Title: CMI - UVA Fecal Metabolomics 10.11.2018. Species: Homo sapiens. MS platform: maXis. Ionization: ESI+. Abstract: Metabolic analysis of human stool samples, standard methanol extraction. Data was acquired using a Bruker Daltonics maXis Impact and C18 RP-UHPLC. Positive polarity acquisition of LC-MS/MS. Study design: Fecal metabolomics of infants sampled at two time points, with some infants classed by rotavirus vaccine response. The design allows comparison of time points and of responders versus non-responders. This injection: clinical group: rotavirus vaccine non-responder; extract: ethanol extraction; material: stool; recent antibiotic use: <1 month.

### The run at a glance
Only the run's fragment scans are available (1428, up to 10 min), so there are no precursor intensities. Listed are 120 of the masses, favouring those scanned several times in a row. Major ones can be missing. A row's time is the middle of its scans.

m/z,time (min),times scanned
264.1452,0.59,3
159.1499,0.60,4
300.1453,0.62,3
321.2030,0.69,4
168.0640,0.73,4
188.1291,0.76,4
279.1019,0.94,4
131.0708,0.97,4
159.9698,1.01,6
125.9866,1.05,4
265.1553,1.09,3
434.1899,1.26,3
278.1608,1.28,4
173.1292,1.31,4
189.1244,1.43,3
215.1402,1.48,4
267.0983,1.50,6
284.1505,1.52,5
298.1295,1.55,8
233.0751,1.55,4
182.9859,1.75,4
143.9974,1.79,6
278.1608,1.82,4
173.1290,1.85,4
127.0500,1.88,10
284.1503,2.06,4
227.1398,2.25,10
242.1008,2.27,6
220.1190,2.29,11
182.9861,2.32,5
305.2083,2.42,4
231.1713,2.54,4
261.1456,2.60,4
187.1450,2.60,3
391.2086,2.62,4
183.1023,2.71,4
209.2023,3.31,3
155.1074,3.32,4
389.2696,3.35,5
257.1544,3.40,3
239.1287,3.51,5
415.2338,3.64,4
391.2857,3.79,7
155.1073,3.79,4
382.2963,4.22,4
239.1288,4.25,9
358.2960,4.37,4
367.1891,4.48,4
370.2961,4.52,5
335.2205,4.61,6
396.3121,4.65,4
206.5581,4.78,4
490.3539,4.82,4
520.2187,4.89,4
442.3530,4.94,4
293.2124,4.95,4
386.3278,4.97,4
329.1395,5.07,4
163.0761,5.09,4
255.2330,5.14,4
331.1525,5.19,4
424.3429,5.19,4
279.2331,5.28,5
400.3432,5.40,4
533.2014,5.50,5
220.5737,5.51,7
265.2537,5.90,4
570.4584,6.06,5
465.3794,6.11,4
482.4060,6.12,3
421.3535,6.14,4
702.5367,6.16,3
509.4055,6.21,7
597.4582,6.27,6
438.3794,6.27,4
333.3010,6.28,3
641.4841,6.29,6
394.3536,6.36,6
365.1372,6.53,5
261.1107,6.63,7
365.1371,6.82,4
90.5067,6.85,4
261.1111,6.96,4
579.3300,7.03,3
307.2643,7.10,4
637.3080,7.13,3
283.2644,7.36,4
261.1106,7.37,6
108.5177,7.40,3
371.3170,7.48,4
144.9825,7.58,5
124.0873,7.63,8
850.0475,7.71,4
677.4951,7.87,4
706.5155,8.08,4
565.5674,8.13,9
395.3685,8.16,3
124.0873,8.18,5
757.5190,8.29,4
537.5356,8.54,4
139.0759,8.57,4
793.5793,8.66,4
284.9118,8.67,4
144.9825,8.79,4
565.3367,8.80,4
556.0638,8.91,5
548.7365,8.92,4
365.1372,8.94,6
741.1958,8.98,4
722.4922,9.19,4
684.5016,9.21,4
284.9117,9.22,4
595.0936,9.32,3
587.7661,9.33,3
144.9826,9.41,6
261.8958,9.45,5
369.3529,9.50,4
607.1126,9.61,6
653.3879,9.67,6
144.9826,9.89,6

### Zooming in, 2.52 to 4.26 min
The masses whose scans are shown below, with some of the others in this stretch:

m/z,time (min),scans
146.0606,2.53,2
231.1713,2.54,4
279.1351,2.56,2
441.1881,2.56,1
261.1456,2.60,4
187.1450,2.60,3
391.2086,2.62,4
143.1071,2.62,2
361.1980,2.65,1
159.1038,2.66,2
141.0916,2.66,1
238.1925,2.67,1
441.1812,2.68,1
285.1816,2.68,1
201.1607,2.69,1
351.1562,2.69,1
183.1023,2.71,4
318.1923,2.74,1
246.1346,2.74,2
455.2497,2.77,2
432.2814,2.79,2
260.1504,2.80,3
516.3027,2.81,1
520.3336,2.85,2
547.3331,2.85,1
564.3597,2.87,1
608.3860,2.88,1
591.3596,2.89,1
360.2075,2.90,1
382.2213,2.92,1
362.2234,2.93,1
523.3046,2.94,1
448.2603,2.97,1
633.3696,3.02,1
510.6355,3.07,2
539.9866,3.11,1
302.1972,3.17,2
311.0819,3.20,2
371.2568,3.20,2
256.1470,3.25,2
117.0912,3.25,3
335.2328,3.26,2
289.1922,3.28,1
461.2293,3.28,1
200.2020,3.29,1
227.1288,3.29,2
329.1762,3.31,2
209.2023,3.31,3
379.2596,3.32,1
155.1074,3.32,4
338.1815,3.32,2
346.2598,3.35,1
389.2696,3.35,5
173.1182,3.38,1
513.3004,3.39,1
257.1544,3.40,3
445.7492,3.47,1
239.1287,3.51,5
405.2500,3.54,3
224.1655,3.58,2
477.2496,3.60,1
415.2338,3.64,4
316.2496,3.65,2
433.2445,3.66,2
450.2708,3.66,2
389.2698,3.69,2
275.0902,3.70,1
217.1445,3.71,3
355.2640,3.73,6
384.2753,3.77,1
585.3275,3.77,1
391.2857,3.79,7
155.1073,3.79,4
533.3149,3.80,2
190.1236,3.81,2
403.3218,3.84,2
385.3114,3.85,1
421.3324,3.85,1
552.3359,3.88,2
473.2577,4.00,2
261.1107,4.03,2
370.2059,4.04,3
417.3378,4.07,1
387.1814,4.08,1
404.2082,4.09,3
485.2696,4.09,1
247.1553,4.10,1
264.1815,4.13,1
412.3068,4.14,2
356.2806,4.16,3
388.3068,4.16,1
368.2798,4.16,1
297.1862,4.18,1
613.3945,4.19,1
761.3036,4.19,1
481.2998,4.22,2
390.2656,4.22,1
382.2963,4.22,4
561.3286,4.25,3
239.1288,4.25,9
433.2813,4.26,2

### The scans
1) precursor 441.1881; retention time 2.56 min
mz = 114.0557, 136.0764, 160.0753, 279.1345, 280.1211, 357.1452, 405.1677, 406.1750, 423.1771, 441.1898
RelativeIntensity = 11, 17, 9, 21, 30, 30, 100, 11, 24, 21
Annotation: C20H29N2O9+; most likely C20H28N2O9 as [M+H]+. No structure assigned. Confidence 0.92. Likely class: Carboxylic acids and derivatives.
Ranked candidates for C20H28N2O9 [M+H]+: O=C(CNC(Cc1ccc(O)cc1)C(=O)N1CCCC1C(=O)O)C(O)C(O)C(O)CO (in silico): 7%; O=C(O)C1CCCN1C(=O)C(Cc1ccc(O)cc1)NCC1(O)OC(CO)C(O)C1O (in silico): 6%; other: 87%
Peak formulas, by exact mass: 114.0557 C5H8NO2+; 136.0764 C8H10NO+; 160.0753 C10H10NO+; 279.1345 C14H19N2O4+ (loss of C6H10O5); 280.1211 C17H16N2O2+•; 357.1452 C19H21N2O5+; 405.1677 C20H25N2O7+ (loss of 2 H2O); 406.1750 C20H26N2O7+•; 423.1771 C20H27N2O8+ (loss of H2O); 441.1898 C20H29N2O9+ precursor

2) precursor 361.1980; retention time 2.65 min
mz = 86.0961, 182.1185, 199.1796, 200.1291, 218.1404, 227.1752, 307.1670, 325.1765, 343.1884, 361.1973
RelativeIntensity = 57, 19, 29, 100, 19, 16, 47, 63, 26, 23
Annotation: C16H29N2O7+; most likely C16H28N2O7 as [M+H]+. No structure assigned. Confidence 0.86. Likely class: Carboxylic acids and derivatives.
Peak formulas, by exact mass: 86.0961 C5H12N+; 182.1185 C10H16NO2+ (loss of C6H13NO5); 200.1291 C10H18NO3+ (loss of C6H11NO4); 218.1404 C10H20NO4+ (loss of C6H9NO3); 227.1752 C12H23N2O2+ (loss of C4H6O5); 307.1670 C16H23N2O4+ (loss of 3 H2O); 325.1765 C16H25N2O5+ (loss of 2 H2O); 343.1884 C16H27N2O6+ (loss of H2O); 361.1973 C16H29N2O7+ precursor

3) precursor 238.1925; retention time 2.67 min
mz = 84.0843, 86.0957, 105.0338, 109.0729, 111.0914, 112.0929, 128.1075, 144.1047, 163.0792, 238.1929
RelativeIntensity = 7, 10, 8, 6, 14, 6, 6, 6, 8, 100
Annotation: Fragments with one fitting formula: 128.1075 C7H14NO+, 111.0914 C6H11N2+.

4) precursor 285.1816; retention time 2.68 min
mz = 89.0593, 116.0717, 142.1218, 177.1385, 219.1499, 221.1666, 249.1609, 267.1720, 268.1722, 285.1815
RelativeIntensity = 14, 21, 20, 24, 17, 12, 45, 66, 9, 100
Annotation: C14H25N2O4+; most likely C14H24N2O4 as [M+H]+. No structure assigned. Confidence 0.86.
Peak formulas, by exact mass: 116.0717 C5H10NO2+ (loss of C9H15NO2); 177.1385 C11H17N2+ (loss of C3H8O4); 219.1499 C13H19N2O+; 221.1666 C13H21N2O+ (loss of CH2O2 + H2O); 249.1609 C14H21N2O2+ (loss of 2 H2O); 267.1720 C14H23N2O3+ (loss of H2O); 285.1815 C14H25N2O4+ precursor

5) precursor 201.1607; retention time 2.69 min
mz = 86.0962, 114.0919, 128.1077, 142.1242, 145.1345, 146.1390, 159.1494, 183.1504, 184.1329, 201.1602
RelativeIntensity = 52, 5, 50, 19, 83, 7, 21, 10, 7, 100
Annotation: Ion formula C10H21N2O2+; adduct and structure open. Confidence 1.00. Likely class: Carboxylic acids and derivatives.
Peak formulas, by exact mass: 86.0962 C5H12N+ (loss of C5H9NO2); 114.0919 C6H12NO+ (loss of C4H9NO); 128.1077 C7H14NO+ (loss of C3H7NO); 145.1345 C7H17N2O+ (loss of C3H4O); 159.1494 C8H19N2O+ (loss of C2H2O); 183.1504 C10H19N2O+ (loss of H2O); 184.1329 C10H18NO2+ (loss of NH3); 201.1602 C10H21N2O2+ precursor

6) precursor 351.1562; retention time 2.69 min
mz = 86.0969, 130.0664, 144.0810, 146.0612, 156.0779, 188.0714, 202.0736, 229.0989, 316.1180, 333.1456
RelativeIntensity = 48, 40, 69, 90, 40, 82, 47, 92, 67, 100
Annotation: C17H23N2O6+; most likely C17H22N2O6 as [M+H]+. No structure assigned. Confidence 0.97.
Peak formulas, by exact mass: 86.0969 C5H12N+; 130.0664 C9H8N+; 144.0810 C10H10N+; 146.0612 C9H8NO+; 188.0714 C11H10NO2+ (loss of C6H13NO4); 202.0736 C11H10N2O2+•; 229.0989 C13H13N2O2+ (loss of C4H10O4); 316.1180 C17H18NO5+ (loss of H2O + NH3); 333.1456 C17H21N2O5+ (loss of H2O)

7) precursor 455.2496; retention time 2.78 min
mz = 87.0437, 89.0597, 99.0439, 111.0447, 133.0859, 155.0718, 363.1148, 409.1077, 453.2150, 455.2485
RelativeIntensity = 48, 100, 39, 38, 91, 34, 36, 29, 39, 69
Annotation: Ion formula C20H39O11+; adduct and structure open. Confidence 0.94.
Peak formulas, by exact mass: 87.0437 C4H7O2+; 89.0597 C4H9O2+; 99.0439 C5H7O2+; 111.0447 C6H7O2+; 133.0859 C6H13O3+; 455.2485 C20H39O11+ precursor

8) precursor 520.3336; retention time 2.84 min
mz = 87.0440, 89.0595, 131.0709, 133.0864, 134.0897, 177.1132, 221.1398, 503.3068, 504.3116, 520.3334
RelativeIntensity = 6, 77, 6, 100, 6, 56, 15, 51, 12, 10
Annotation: [M+NH4]+ of C22H46O12. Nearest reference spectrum undecaethylene glycol, OCCOCCOCCOCCOCCOCCOCCOCCOCCOCCOCCO; the fit is partial, so an isomer is as likely.
Peak formulas, by exact mass: 87.0440 C4H7O2+; 89.0595 C4H9O2+; 131.0709 C6H11O3+; 133.0864 C6H13O3+; 177.1132 C8H17O4+; 221.1398 C10H21O5+; 503.3068 C22H47O12+ (loss of NH3); 520.3334 C22H50NO12+ precursor

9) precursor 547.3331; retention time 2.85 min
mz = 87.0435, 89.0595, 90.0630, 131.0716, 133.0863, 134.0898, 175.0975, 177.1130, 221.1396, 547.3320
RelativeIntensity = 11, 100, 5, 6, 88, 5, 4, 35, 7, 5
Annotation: Likely dodecaethylene glycol, OCCOCCOCCOCCOCCOCCOCCOCCOCCOCCOCCOCCO (C24H50O13, [M+H]+). Confidence 0.70. Likely class: Organooxygen compounds.
Ranked candidates for C24H50O13 [M+H]+: dodecaethylene glycol, OCCOCCOCCOCCOCCOCCOCCOCCOCCOCCOCCOCCO: 70%; other: 30%
Peak formulas, by exact mass: 87.0435 C4H7O2+; 89.0595 C4H9O2+; 131.0716 C6H11O3+; 133.0863 C6H13O3+; 177.1130 C8H17O4+; 221.1396 C10H21O5+; 547.3320 C24H51O13+ precursor

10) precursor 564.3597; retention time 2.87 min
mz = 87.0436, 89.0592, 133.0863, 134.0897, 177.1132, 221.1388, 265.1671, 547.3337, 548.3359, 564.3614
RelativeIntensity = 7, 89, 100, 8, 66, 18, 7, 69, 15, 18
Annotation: Elutes with scan 9, and together they fit one molecule, C24H50O13, as [M+H]+ there and [M+NH4]+ here. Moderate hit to dodecaethylene glycol, OCCOCCOCCOCCOCCOCCOCCOCCOCCOCCOCCOCCO; C24H50O13 as [M+NH4]+. The formula is firmer than the structure.
Peak formulas, by exact mass: 87.0436 C4H7O2+; 89.0592 C4H9O2+; 133.0863 C6H13O3+; 177.1132 C8H17O4+; 221.1388 C10H21O5+; 547.3337 C24H51O13+ (loss of NH3); 564.3614 C24H54NO13+ precursor

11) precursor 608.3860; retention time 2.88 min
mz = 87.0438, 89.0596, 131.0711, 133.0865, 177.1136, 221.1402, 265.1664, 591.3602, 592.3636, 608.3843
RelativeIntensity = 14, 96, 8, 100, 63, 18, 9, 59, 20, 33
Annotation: Level 3: C26H54O14 | [M+NH4]+ | HO-PEG13-OH or isomer | OCCOCCOCCOCCOCCOCCOCCOCCOCCOCCOCCOCCOCCO.
Peak formulas, by exact mass: 87.0438 C4H7O2+; 89.0596 C4H9O2+; 133.0865 C6H13O3+; 177.1136 C8H17O4+; 221.1402 C10H21O5+; 265.1664 C12H25O6+; 608.3843 C26H58NO14+ precursor

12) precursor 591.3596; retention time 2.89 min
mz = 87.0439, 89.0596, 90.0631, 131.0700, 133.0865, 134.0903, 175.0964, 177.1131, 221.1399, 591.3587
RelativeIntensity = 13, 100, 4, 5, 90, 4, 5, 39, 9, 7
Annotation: Appears at about the same time as scan 11, and together they fit one molecule, C26H54O14, as [M+NH4]+ there and [M+H]+ here. [M+H]+, C26H54O14, OCCOCCOCCOCCOCCOCCOCCOCCOCCOCCOCCOCCOCCO, HO-PEG13-OH [level 2].
Peak formulas, by exact mass: 87.0439 C4H7O2+; 89.0596 C4H9O2+; 131.0700 C6H11O3+; 133.0865 C6H13O3+; 175.0964 C8H15O4+; 177.1131 C8H17O4+; 221.1399 C10H21O5+; 591.3587 C26H55O14+ precursor

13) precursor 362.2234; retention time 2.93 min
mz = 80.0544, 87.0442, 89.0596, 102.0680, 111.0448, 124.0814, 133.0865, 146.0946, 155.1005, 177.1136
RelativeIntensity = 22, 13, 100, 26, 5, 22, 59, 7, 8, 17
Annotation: Fragments with one fitting formula: 133.0865 C6H13O3+, 89.0596 C4H9O2+, 87.0442 C4H7O2+. Possible markers: 133.0865 (polyethylene glycol unit), 89.0596 (polyethylene glycol unit).

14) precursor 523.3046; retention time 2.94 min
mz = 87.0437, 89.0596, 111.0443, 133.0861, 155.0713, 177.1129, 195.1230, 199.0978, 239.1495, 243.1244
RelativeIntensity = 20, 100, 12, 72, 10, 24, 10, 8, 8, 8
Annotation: Tentative formulas, best first: C25H48O9P+, score 0.63; C27H43N2O8+, score 0.10. The first would be C25H47O9P as [M+H]+. If C25H48O9P+: peaks explained: 243.1244 C12H19O5+, 239.1495 C10H23O6+, 199.0978 C10H15O4+, 195.1230 C8H19O5+, 177.1129 C8H17O4+, 155.0713 C8H11O3+, 133.0861 C6H13O3+, 111.0443 C6H7O2+, 89.0596 C4H9O2+, 87.0437 C4H7O2+.

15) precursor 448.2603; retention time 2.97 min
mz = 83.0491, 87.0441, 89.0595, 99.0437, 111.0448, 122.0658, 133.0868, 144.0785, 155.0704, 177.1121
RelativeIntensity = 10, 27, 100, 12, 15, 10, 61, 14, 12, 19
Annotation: Fragments with one fitting formula: 133.0868 C6H13O3+, 111.0448 C6H7O2+, 89.0595 C4H9O2+, 87.0441 C4H7O2+. Possible markers: 133.0868 (polyethylene glycol unit), 89.0595 (polyethylene glycol unit).

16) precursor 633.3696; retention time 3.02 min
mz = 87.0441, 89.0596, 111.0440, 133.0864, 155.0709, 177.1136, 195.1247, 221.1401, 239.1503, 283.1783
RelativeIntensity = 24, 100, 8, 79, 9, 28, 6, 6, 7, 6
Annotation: Fragments with one fitting formula: 155.0709 C8H11O3+, 133.0864 C6H13O3+, 89.0596 C4H9O2+, 87.0441 C4H7O2+. Possible markers: 133.0864 (polyethylene glycol unit), 89.0596 (polyethylene glycol unit).

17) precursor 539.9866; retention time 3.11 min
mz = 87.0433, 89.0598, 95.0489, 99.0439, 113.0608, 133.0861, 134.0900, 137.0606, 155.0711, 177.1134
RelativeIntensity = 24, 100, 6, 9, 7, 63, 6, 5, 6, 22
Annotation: Fragments with one fitting formula: 155.0711 C8H11O3+, 113.0608 C6H9O2+, 89.0598 C4H9O2+. Possible markers: 89.0598 (polyethylene glycol unit).

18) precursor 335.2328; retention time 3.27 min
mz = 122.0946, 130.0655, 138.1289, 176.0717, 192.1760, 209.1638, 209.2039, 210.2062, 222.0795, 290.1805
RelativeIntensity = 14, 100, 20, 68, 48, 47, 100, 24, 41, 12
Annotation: Fragments with one fitting formula: 138.1289 C9H16N+, 130.0655 C9H8N+. Possible markers: 130.0655 (indole methylene).

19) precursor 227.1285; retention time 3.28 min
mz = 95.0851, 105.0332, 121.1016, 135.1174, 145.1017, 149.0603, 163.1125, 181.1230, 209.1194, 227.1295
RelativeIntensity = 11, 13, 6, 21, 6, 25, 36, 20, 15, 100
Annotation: C12H19O4+; most likely C12H18O4 as [M+H]+. No structure assigned. Confidence 0.91.
Peak formulas, by exact mass: 95.0851 C7H11+ (loss of C5H8O4); 105.0332 C7H5O+; 121.1016 C9H13+ (loss of C3H6O4); 135.1174 C10H15+ (loss of C2H4O4); 145.1017 C11H13+; 149.0603 C9H9O2+; 163.1125 C11H15O+ (loss of CH2O2 + H2O); 181.1230 C11H17O2+ (loss of CH2O2); 227.1295 C12H19O4+ precursor

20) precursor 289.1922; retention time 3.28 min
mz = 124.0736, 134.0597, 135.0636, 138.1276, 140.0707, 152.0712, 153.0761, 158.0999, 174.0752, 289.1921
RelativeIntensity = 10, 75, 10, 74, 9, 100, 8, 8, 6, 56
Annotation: Ion formula C17H25N2O2+; adduct and structure open. Confidence 0.98.
Peak formulas, by exact mass: 134.0597 C8H8NO+ (loss of C9H17NO); 138.1276 C9H16N+ (loss of C8H9NO2); 140.0707 C7H10NO2+ (loss of C10H15N); 152.0712 C8H10NO2+ (loss of C9H15N); 289.1921 C17H25N2O2+ precursor

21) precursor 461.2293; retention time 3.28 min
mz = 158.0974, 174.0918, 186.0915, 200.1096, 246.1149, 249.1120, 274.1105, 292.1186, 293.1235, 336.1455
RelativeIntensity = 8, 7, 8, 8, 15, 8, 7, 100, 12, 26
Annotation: Best ion formula, uncertain: C24H33N2O7+. Confidence 0.53.
Peak formulas, by exact mass: 158.0974 C11H12N+; 174.0918 C11H12NO+; 186.0915 C12H12NO+; 246.1149 C17H14N2+•; 249.1120 C14H17O4+; 292.1186 C15H18NO5+ (loss of C9H15NO2); 336.1455 C17H22NO6+ (loss of C7H11NO)

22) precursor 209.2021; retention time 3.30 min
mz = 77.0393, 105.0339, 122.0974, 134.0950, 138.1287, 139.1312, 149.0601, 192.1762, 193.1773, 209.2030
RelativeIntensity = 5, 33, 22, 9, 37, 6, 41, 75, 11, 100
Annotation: Ion formula C13H25N2+; adduct and structure open. Confidence 0.94.
Peak formulas, by exact mass: 77.0393 C6H5+; 122.0974 C8H12N+ (loss of C5H13N); 138.1287 C9H16N+ (loss of C4H9N); 192.1762 C13H22N+ (loss of NH3); 209.2030 C13H25N2+ precursor

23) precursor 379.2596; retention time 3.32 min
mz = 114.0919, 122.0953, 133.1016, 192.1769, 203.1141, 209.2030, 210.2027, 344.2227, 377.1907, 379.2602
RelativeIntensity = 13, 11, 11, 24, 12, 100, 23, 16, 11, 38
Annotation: Mass differences fit H2O + NH3 to 344.2227. Fragments with one fitting formula: 133.1016 C10H13+, 114.0919 C6H12NO+.

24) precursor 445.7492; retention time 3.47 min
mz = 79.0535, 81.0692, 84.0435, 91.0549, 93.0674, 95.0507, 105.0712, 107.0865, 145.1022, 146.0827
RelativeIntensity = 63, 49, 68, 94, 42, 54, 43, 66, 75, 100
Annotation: Fragments with one fitting formula: 145.1022 C11H13+, 107.0865 C8H11+, 91.0549 C7H7+. Possible markers: 91.0549 (benzyl or tropylium).

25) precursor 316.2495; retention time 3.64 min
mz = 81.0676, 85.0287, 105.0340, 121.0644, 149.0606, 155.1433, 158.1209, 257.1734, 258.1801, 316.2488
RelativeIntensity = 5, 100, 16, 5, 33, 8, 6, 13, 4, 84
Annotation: Ion formula C17H34NO4+; adduct and structure open. Confidence 1.00. Likely class: Fatty Acyls.
Peak formulas, by exact mass: 85.0287 C4H5O2+; 105.0340 C7H5O+; 121.0644 C8H9O+; 149.0606 C9H9O2+; 155.1433 C10H19O+ (loss of C7H15NO3); 316.2488 C17H34NO4+ precursor

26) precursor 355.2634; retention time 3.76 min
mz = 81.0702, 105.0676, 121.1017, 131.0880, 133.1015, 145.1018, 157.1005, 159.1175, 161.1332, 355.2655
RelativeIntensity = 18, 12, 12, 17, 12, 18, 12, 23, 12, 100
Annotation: Ion formula C24H35O2+; adduct and structure open. Confidence 0.98.
Peak formulas, by exact mass: 81.0702 C6H9+; 121.1017 C9H13+; 133.1015 C10H13+; 145.1018 C11H13+; 159.1175 C12H15+ (loss of C12H20O2); 161.1332 C12H17+ (loss of C12H18O2); 355.2655 C24H35O2+ precursor

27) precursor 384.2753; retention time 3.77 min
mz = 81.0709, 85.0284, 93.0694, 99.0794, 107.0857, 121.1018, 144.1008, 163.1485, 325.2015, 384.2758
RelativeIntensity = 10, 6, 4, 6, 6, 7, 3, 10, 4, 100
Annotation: Ion formula C21H38NO5+; adduct and structure open. Confidence 0.93.
Peak formulas, by exact mass: 81.0709 C6H9+; 85.0284 C4H5O2+; 93.0694 C7H9+; 107.0857 C8H11+; 121.1018 C9H13+; 163.1485 C12H19+; 325.2015 C18H29O5+ (loss of C3H9N); 384.2758 C21H38NO5+ precursor

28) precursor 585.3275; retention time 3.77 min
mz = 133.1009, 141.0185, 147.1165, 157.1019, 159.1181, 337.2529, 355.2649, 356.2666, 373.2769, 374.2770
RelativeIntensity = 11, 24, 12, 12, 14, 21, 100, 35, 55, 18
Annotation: Ion formula C30H49O11+; adduct and structure open. Confidence 0.99.
Ranked candidates for C30H48O11 [M+H]+: hyocholate 6-O-(beta-glucuronate), CC(CCC(=O)O)C1CCC2C3C(O)C(OC4OC(C(=O)O)C(O)C(O)C4O)C4CC(O)CCC4(C)C3CCC12C: 8%; CC(CCC(=O)O)C1CCC2C3C(OC4OC(C(=O)O)C(O)C(O)C4O)C(O)C4CC(O)CCC4(C)C3CCC12C: 6%; other: 86%
Peak formulas, by exact mass: 133.1009 C10H13+; 141.0185 C6H5O4+; 147.1165 C11H15+; 157.1019 C12H13+; 159.1181 C12H15+; 355.2649 C24H35O2+; 373.2769 C24H37O3+

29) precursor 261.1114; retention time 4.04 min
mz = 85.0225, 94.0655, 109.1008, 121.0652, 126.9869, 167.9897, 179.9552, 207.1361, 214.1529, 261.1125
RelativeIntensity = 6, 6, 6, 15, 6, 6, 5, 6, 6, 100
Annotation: Fragments with one fitting formula: 109.1008 C8H13+, 94.0655 C6H8N+.

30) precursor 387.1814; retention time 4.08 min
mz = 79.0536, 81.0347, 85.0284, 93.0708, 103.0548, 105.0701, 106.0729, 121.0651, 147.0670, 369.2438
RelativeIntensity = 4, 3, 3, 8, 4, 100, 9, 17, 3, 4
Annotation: Tentatively Cc1ccc(C2OC3COC(c4ccc(C)cc4)OC3C(C(O)CO)O2)cc1 (C22H26O6, [M+H]+). Confidence 0.50.
Ranked candidates for C22H26O6 [M+H]+: Cc1ccc(C2OC3COC(c4ccc(C)cc4)OC3C(C(O)CO)O2)cc1: 50%; Cc1ccc(C2OCC(C3OC(c4ccc(C)cc4)OC3C(O)CO)O2)cc1: 5%; Cc1ccc(C2OCC(C(O)C(O)C3COC(c4ccc(C)cc4)O3)O2)cc1: 4%; other: 41%
Peak formulas, by exact mass: 79.0536 C6H7+; 93.0708 C7H9+; 105.0701 C8H9+; 121.0651 C8H9O+

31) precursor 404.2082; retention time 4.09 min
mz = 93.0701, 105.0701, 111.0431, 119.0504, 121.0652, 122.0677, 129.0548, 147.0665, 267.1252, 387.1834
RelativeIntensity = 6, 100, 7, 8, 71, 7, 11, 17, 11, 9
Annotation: Appears at about the same time as scan 30, and together they fit one molecule, C22H26O6, as [M+H]+ there and [M+NH4]+ here. So this ion is probably C22H30NO6+.
Ranked candidates for C22H26O6 [M+NH4]+: Cc1ccc(C2OC3COC(c4ccc(C)cc4)OC3C(C(O)CO)O2)cc1: 47%; Cc1ccc(C2OCC(C(O)C(O)C3COC(c4ccc(C)cc4)O3)O2)cc1: 9%; Cc1ccccc1C1OC2COC(c3ccccc3C)OC2C(C(O)CO)O1: 4%; Cc1ccc(C2OCC(C3OC(c4ccc(C)cc4)OC3C(O)CO)O2)cc1: 3%; other: 37%
Peak formulas, by exact mass: 93.0701 C7H9+; 105.0701 C8H9+; 119.0504 C8H7O+; 121.0652 C8H9O+; 129.0548 C6H9O3+; 147.0665 C6H11O4+; 267.1252 C17H17NO2+•; 387.1834 C22H27O6+ (loss of NH3)

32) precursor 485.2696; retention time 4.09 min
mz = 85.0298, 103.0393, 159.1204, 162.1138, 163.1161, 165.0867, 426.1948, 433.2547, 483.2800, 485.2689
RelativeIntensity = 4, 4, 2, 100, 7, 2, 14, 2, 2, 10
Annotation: Mass differences fit C3H9N to 426.1948. Fragments with one fitting formula: 162.1138 C7H16NO3+. Tentative formulas, best first: C24H41N2O6S+, score 0.13.

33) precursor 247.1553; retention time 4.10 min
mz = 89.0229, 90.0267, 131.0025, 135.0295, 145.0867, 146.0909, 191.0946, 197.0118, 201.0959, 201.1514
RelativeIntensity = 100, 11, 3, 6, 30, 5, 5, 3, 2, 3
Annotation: C12H23O5+; most likely C12H22O5 as [M+H]+. No structure assigned. A better scan would help confirm this. Confidence 0.75.
Ranked candidates for C12H22O5 [M+H]+: butyl 2-(2-butoxy-2-oxoethoxy)acetate, CCCCOC(=O)COCC(=O)OCCCC: 23%; dibutyl (s)-malate, CCCCOC(=O)CC(O)C(=O)OCCCC: 14%; bis(2-methylpropyl) 2-hydroxybutanedioate, CC(C)COC(=O)CC(O)C(=O)OCC(C)C: 3%; other: 60%
Peak formulas, by exact mass: 89.0229 C3H5O3+ (loss of C9H18O2); 135.0295 C4H7O5+ (loss of C8H16); 145.0867 C7H13O3+ (loss of C5H10O2)

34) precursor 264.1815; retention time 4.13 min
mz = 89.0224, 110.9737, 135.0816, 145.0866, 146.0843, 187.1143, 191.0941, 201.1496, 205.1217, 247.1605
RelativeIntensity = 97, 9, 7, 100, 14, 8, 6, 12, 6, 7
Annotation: Comes out with scan 33, and the two masses fit one molecule, C12H22O5, as [M+H]+ there and [M+NH4]+ here. So this ion is probably C12H26NO5+.
Peak formulas, by exact mass: 135.0816 C9H11O+; 145.0866 C7H13O3+ (loss of C5H13NO2); 201.1496 C11H21O3+ (loss of CH5NO2)

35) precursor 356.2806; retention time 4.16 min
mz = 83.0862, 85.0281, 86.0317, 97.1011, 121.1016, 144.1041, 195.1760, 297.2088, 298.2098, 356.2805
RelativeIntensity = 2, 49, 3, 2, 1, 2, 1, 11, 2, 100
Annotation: Ion formula C20H38NO4+; adduct and structure open. Confidence 1.00. Likely class: Fatty Acyls.
Peak formulas, by exact mass: 83.0862 C6H11+; 85.0281 C4H5O2+; 97.1011 C7H13+; 356.2805 C20H38NO4+ precursor

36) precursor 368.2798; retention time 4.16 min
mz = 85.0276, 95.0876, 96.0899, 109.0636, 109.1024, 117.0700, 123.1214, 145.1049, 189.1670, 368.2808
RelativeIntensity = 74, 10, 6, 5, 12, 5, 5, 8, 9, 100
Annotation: Ion formula C21H38NO4+; adduct and structure open.

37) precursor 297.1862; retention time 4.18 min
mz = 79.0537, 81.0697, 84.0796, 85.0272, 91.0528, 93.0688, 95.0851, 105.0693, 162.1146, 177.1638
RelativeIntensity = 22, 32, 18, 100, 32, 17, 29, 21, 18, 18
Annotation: Fragments with one fitting formula: 95.0851 C7H11+, 81.0697 C6H9+, 79.0537 C6H7+.

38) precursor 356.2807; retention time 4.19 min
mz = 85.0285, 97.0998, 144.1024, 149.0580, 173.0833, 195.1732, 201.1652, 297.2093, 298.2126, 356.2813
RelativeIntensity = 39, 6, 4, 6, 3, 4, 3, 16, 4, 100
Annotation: Level 3: CAR 13:1 | C20H37NO4 | [M+H]+.
Peak formulas, by exact mass: 85.0285 C4H5O2+; 144.1024 C7H14NO2+; 356.2813 C20H38NO4+ precursor

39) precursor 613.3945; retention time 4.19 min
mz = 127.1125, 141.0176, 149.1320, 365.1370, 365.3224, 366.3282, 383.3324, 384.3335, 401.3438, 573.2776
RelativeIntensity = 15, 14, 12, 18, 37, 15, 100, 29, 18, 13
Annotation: C33H57O10+; most likely C33H56O10 as [M+H]+. No structure assigned. Confidence 0.87. Likely class: Steroids and steroid derivatives.
Ranked candidates for C33H56O10 [M+H]+: cholestane-3,7,12,25-tetrol-3-glucuronide, CC(CCCC(C)(C)O)C1CCC2C3C(O)CC4CC(OC5OC(C(=O)O)C(O)C(O)C5O)CCC4(C)C3CC(O)C12C: 40%; other: 60%
Peak formulas, by exact mass: 127.1125 C8H15O+; 149.1320 C11H17+; 383.3324 C27H43O+; 401.3438 C27H45O2+

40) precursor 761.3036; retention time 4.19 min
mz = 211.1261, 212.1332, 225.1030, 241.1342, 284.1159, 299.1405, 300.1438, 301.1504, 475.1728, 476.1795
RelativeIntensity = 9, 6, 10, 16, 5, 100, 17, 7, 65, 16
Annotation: C39H45N4O12+; most likely C39H44N4O12 as [M+H]+. No structure assigned. Confidence 0.88. Likely class: Tetrapyrroles and derivatives.
Ranked candidates for C39H44N4O12 [M+H]+: Bilirubin glucuronide, C=CC1=C(C)C(=Cc2[nH]c(Cc3[nH]c(C=C4NC(=O)C(C)=C4C=C)c(C)c3CCC(=O)O)c(CCC(=O)OC3OC(C(=O)O)C(O)C(O)C3O)c2C)NC1=O: 25%; mono(glucosyluronic acid)bilirubin, C=CC1=C(C)C(=Cc2[nH]c(Cc3[nH]c(C=C4NC(=O)C(C)=C4C=C)c(C)c3CCC(=O)OC3OC(C(=O)O)C(O)C(O)C3O)c(CCC(=O)O)c2C)NC1=O: 21%; C=CC1=C(C)C(=Cc2[nH]c(Cc3[nH]c(C=C4NC(=O)C(C)=C4C=C)c(C)c3CCC(=O)O)c(CCC(=O)OC3C(O)OC(C(=O)O)C(O)C3O)c2C)NC1=O: 6%; other: 48%
Peak formulas, by exact mass: 225.1030 C14H13N2O+; 241.1342 C15H17N2O+; 299.1405 C17H19N2O3+; 475.1728 C23H27N2O9+; 476.1795 C20H30NO12+

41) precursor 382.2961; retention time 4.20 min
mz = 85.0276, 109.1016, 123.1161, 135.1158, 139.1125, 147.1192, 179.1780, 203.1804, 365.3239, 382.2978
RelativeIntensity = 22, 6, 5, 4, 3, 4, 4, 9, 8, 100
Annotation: Best ion formula, uncertain: C22H40NO4+.

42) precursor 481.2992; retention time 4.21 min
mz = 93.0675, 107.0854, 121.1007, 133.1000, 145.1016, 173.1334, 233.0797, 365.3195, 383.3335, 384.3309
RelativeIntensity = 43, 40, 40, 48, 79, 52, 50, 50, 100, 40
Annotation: Best ion formula, uncertain: C27H45O5S+. May be an in-source fragment.

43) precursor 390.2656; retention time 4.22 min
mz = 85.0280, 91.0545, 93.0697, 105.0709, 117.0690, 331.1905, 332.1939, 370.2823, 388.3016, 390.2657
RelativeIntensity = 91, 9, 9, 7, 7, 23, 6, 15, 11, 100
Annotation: Ion formula C23H36NO4+; adduct and structure open. Confidence 1.00. Likely class: Fatty Acyls.
Peak formulas, by exact mass: 85.0280 C4H5O2+; 91.0545 C7H7+; 93.0697 C7H9+; 105.0709 C8H9+; 331.1905 C20H27O4+ (loss of C3H9N); 390.2657 C23H36NO4+ precursor

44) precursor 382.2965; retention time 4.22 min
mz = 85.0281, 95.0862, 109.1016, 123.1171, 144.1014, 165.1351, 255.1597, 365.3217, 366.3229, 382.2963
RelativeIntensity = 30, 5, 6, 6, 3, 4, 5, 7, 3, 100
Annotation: Ion formula C22H40NO4+; adduct and structure open. Confidence 0.95.
Peak formulas, by exact mass: 85.0281 C4H5O2+; 95.0862 C7H11+; 109.1016 C8H13+; 123.1171 C9H15+; 144.1014 C7H14NO2+; 255.1597 C14H23O4+ (loss of C8H17N); 382.2963 C22H40NO4+ precursor

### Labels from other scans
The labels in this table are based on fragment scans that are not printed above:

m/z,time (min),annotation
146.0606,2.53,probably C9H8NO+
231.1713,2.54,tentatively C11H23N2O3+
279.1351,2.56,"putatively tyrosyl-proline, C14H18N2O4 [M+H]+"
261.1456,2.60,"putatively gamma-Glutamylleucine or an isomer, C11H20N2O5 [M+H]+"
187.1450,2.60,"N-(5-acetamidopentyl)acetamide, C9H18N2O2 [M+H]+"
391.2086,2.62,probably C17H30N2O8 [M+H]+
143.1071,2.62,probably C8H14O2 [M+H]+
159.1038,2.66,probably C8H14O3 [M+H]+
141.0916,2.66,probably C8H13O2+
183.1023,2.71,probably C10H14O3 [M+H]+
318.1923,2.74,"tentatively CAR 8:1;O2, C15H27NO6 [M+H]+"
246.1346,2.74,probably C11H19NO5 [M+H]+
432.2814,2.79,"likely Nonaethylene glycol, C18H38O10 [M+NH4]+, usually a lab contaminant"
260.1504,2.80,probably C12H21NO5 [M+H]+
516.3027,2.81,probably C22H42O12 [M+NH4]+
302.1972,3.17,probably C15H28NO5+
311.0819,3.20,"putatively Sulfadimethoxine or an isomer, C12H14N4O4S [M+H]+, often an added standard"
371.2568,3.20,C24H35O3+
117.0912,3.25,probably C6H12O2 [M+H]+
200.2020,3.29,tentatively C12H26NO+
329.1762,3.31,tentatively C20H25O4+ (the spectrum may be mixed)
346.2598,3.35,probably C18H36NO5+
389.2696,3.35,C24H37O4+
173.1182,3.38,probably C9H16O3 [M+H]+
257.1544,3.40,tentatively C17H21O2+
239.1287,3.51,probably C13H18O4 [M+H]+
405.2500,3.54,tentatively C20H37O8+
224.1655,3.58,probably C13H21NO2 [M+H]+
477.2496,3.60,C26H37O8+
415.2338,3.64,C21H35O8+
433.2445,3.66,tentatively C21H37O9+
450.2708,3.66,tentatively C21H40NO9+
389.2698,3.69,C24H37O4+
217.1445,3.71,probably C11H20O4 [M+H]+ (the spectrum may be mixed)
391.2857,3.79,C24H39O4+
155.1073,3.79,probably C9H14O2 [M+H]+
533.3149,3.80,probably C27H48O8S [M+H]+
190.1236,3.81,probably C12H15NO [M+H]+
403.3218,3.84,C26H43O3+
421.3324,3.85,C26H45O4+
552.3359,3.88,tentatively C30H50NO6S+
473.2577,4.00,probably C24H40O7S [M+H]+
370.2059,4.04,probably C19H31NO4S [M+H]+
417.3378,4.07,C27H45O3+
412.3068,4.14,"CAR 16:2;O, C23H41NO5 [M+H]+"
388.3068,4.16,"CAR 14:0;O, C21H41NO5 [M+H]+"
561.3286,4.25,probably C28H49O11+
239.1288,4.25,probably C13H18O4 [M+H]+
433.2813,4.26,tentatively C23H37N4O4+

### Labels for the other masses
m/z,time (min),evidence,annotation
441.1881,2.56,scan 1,probably C20H28N2O9 [M+H]+
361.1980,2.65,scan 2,probably C16H28N2O7 [M+H]+
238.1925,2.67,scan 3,unknown
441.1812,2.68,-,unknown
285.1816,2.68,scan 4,probably C14H24N2O4 [M+H]+
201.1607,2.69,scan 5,C10H21N2O2+
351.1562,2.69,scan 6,probably C17H22N2O6 [M+H]+
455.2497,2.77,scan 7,C20H39O11+
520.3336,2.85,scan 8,"tentatively undecaethylene glycol or an isomer, C22H46O12 [M+NH4]+, usually a lab contaminant"
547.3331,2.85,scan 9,"likely dodecaethylene glycol, C24H50O13 [M+H]+, usually a lab contaminant"
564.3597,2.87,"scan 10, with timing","probably [M+NH4]+ of the molecule that gives 547.3331 (likely dodecaethylene glycol), usually a lab contaminant"
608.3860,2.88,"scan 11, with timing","probably [M+NH4]+ of the molecule that gives 591.3596 (putatively HO-PEG13-OH), usually a lab contaminant"
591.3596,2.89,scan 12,"putatively HO-PEG13-OH, C26H54O14 [M+H]+, usually a lab contaminant"
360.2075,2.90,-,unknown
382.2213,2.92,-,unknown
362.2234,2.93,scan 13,unknown
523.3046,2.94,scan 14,unknown
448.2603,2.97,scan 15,unknown
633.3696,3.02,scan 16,unknown
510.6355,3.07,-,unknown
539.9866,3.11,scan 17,unknown
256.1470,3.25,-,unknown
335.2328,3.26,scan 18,unknown
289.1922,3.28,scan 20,C17H25N2O2+
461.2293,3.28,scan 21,tentatively C24H33N2O7+
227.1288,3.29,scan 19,probably C12H18O4 [M+H]+
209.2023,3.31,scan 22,C13H25N2+
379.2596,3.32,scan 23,unknown
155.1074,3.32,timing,probably [M+H-H2O]+ of the molecule that gives 173.1182 (C9H16O3)
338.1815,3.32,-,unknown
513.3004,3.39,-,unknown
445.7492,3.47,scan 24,unknown
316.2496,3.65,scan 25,C17H34NO4+
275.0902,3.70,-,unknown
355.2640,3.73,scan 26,C24H35O2+
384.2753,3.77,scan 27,C21H38NO5+
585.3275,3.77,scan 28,C30H49O11+
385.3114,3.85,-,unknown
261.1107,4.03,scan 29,unknown
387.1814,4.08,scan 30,"tentatively Cc1ccc(C2OC3COC(c4ccc(C)cc4)OC3C(C(O)CO)O2)cc1, C22H26O6 [M+H]+"
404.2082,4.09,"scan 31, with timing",probably [M+NH4]+ of the molecule that gives 387.1814 (C22H26O6)
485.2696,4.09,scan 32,unknown
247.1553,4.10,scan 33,probably C12H22O5 [M+H]+
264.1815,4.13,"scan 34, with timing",probably [M+NH4]+ of the molecule that gives 247.1553 (C12H22O5)
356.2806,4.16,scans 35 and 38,"CAR 13:1, C20H37NO4 [M+H]+"
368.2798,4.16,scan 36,probably C21H38NO4+
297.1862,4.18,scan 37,unknown
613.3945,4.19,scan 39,probably C33H56O10 [M+H]+
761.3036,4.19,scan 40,probably C39H44N4O12 [M+H]+
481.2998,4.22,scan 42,tentatively C27H45O5S+
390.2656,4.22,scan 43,C23H36NO4+
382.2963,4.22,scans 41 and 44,tentatively C22H40NO4+

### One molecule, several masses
- At 2.85 min, 2 masses probably come from one molecule, likely dodecaethylene glycol (C24H50O13), usually a lab contaminant: 547.3331 [M+H]+ and 564.3597 [M+NH4]+.
- At 2.89 min, 2 masses probably come from one molecule, putatively HO-PEG13-OH (C26H54O14), usually a lab contaminant: 591.3596 [M+H]+ and 608.3860 [M+NH4]+.
- At 3.38 min, 2 masses probably come from one molecule, C9H16O3: 173.1182 [M+H]+ and 155.1074 [M+H-H2O]+.
- At 4.08 min, 2 masses probably come from one molecule, tentatively Cc1ccc(C2OC3COC(c4ccc(C)cc4)OC3C(C(O)CO)O2)cc1 (C22H26O6): 387.1814 [M+H]+ and 404.2082 [M+NH4]+.
- At 4.10 min, 2 masses probably come from one molecule, C12H22O5: 247.1553 [M+H]+ and 264.1815 [M+NH4]+.